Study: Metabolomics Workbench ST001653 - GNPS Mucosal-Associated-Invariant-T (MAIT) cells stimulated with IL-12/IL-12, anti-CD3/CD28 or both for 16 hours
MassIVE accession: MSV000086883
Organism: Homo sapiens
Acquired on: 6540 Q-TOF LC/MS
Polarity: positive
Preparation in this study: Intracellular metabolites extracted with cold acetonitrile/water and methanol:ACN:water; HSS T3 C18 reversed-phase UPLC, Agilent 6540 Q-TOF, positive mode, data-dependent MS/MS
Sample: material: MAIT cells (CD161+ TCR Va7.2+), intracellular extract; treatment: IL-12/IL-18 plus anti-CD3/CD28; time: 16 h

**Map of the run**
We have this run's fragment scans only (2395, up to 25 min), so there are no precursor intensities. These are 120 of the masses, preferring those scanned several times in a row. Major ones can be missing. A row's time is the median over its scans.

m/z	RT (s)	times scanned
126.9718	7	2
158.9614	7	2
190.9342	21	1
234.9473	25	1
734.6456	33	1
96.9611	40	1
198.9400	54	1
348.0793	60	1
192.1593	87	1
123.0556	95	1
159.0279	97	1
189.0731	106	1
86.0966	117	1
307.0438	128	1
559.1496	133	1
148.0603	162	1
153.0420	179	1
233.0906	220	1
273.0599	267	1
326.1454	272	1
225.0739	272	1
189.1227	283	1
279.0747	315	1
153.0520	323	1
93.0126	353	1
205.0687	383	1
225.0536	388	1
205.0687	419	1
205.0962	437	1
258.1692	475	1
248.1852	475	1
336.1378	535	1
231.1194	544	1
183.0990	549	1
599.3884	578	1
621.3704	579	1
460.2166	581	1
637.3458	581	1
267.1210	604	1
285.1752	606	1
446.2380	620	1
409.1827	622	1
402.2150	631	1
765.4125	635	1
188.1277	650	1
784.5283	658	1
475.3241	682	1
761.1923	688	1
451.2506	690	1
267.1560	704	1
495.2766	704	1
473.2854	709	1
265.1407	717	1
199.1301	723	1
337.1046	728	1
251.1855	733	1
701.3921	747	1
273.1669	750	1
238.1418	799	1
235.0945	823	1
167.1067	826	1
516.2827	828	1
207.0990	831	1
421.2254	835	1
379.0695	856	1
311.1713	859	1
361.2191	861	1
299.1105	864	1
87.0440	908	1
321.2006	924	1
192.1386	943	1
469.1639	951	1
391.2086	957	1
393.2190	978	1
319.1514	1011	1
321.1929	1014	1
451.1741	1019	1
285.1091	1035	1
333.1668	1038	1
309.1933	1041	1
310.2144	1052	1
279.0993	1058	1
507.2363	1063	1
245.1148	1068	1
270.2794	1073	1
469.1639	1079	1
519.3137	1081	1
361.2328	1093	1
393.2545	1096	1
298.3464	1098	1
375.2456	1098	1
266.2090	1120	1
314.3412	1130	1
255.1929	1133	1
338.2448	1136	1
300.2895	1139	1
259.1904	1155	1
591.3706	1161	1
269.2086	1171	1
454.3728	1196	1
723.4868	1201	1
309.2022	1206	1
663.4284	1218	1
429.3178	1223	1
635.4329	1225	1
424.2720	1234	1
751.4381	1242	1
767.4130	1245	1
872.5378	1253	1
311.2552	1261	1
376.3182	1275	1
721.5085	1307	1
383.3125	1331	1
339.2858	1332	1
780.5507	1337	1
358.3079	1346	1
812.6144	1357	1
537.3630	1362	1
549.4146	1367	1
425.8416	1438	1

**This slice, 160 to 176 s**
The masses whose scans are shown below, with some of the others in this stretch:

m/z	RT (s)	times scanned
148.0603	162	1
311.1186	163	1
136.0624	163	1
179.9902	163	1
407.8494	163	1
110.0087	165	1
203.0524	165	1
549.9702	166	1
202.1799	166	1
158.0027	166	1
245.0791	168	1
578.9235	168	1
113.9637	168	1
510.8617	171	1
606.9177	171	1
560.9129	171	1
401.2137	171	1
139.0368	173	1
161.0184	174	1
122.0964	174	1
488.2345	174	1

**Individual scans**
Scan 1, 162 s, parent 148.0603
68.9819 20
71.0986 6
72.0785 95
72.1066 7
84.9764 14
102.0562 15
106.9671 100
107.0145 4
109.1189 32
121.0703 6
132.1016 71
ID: Ion formula probably C5H10NO4+. Some main peaks are unassigned, so the spectrum may be mixed.

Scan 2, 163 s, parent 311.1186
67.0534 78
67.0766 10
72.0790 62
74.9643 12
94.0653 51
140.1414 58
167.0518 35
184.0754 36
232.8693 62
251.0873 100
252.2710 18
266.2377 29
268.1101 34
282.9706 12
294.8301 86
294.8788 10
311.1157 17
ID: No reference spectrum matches. No confident formula. By mass alone: 94.0653 C6H8N+, 67.0534 C5H7+.

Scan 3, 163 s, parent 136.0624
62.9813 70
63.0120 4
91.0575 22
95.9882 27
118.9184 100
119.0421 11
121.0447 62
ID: Ion formula probably C5H6N5+. A better scan would help confirm this. Some main peaks are unassigned, so the spectrum may be mixed.

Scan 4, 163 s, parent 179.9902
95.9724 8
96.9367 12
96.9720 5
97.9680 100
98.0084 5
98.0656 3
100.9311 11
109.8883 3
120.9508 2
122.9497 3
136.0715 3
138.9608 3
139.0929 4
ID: Likely inorganic or metal-containing ion.

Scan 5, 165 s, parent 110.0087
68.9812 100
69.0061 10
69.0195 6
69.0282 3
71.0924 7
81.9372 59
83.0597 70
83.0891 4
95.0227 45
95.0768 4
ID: Likely inorganic or metal-containing ion. A better scan would help confirm this.

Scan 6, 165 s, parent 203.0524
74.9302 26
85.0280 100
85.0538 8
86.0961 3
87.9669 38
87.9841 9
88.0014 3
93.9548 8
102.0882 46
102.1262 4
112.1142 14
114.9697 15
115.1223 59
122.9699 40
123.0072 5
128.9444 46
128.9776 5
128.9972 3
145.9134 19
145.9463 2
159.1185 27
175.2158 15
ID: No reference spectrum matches. No confident formula.

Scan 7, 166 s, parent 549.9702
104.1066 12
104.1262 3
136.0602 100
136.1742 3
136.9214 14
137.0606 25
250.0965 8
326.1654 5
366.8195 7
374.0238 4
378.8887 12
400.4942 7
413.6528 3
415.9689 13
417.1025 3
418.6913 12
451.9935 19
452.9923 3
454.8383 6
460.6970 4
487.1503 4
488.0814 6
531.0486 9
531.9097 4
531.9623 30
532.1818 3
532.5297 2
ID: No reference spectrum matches. No confident formula. Neutral losses: H3PO4 to 451.9935. By mass alone: 104.1066 C5H14NO+.

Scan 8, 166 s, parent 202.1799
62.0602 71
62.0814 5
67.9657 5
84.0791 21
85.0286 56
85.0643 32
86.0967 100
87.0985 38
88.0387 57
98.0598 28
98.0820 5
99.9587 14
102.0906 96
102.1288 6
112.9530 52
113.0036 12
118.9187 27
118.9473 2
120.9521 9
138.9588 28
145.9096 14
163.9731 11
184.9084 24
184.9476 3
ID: C11H24NO2+; most likely C11H23NO2 as [M+H]+. No structure assigned.
Ranked candidates for C11H23NO2 [M+H]+: 0.41 4-Hydroxy-1-(2-hydroxyethyl)-2,2,6,6-tetramethylpiperidine, CC1(C)CC(O)CC(C)(C)N1CCO | 0.59 other
Peaks: 62.0602: C2H8NO+ | 85.0286: C4H5O2+ | 85.0643: C5H9O+ | 86.0967: C5H12N+ | 88.0387: C3H6NO2+ | 98.0598: C5H8NO+ | 102.0906: C5H12NO+

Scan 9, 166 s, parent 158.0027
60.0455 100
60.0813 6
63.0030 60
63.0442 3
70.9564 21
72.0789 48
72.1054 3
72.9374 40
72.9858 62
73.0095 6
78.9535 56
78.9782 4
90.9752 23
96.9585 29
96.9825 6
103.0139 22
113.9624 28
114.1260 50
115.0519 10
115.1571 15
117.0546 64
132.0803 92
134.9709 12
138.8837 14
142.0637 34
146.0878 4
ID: Likely inorganic or metal-containing ion. A better scan would help confirm this.

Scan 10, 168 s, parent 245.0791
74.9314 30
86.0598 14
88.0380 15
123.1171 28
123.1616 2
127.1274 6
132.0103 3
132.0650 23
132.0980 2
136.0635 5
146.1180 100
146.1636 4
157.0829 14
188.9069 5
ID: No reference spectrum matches. No confident formula. By mass alone: 86.0598 C4H8NO+.

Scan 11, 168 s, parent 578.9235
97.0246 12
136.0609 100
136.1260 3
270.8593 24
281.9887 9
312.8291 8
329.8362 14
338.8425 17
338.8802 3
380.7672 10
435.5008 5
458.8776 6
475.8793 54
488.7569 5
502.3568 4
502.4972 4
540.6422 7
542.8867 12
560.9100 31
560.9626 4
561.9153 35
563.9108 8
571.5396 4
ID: Likely inorganic or metal-containing ion.

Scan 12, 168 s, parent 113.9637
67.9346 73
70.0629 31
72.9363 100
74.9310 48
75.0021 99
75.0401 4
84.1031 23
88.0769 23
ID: Likely inorganic or metal-containing ion.

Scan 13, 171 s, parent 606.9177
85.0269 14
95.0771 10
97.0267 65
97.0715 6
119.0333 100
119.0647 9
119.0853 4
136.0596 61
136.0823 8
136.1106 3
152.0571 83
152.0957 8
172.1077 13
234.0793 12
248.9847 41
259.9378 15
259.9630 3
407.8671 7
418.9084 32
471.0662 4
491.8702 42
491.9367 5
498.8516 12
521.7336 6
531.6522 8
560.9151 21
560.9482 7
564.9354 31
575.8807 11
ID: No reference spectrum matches. No confident formula. Neutral losses: CH2O2 to 560.9151. By mass alone: 172.1077 C7H14N3O2+.

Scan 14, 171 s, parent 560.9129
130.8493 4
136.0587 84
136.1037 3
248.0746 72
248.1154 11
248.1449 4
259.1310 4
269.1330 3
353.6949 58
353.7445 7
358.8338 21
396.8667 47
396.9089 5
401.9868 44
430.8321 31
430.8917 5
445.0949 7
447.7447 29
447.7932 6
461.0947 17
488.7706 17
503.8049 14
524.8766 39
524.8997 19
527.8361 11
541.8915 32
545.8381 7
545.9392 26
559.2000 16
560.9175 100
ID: Likely inorganic or metal-containing ion.

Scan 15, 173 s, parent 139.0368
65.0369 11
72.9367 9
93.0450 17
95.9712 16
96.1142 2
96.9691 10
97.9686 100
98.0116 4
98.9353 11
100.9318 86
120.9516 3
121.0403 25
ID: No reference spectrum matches. No confident formula. Neutral losses: C2H2O3 to 65.0369. By mass alone: 93.0450 C5H5N2+.

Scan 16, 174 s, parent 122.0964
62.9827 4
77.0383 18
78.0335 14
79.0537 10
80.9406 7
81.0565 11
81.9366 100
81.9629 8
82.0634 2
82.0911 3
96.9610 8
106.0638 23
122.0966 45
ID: Ion formula probably C8H12N+.

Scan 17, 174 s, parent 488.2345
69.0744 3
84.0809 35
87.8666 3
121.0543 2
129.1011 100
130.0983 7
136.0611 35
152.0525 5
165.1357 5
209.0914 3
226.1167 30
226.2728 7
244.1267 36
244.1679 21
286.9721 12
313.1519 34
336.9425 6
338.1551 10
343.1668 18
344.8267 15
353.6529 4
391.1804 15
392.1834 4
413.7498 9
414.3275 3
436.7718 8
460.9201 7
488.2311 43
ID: C20H34N5O9+; most likely C20H33N5O9 as [M+H]+. No structure assigned.
Ranked candidates for C20H33N5O9 [M+H]+: 0.46 Ac-SDKP, CC(=O)NC(CO)C(=O)NC(CC(=O)O)C(=O)NC(CCCCN)C(=O)N1CCCC1C(=O)O | 0.03 CC=C(NC(=O)C(CCCCN)NC(=O)C(CC(=O)O)NC(=O)C(CO)NC(C)=O)C(=O)OC (in silico) | 0.51 other
Peaks: 84.0809: C5H10N+ | 130.0983: C5H12N3O+ | 338.1551: C12H24N3O8+ | 343.1668: C19H23N2O4+ | 391.1804: C15H27N4O8+ | 488.2311: precursor

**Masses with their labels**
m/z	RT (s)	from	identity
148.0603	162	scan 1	tentatively C5H10NO4+ (the spectrum may be mixed)
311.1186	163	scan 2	unknown
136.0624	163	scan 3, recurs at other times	tentatively C5H6N5+ (the spectrum may be mixed) (perhaps background, or a peak's tail)
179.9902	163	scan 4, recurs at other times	probably an inorganic or metal-containing ion (perhaps background, or a peak's tail)
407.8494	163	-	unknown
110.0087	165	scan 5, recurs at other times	probably an inorganic or metal-containing ion (perhaps background, or a peak's tail)
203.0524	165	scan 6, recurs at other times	unknown (perhaps background, or a peak's tail)
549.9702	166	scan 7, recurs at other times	unknown (perhaps background, or a peak's tail)
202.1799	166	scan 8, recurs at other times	probably C11H23NO2 [M+H]+ (perhaps background, or a peak's tail)
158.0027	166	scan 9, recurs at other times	probably an inorganic or metal-containing ion (perhaps background, or a peak's tail)
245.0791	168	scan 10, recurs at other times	unknown (perhaps background, or a peak's tail)
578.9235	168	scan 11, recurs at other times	probably an inorganic or metal-containing ion (perhaps background, or a peak's tail)
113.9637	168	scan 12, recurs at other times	probably an inorganic or metal-containing ion (perhaps background, or a peak's tail)
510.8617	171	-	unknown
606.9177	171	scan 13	unknown
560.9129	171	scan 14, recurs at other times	probably an inorganic or metal-containing ion (perhaps background, or a peak's tail)
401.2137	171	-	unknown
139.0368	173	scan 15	unknown
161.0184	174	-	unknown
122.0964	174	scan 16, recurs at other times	tentatively C8H12N+ (perhaps background, or a peak's tail)
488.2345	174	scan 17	probably C20H33N5O9 [M+H]+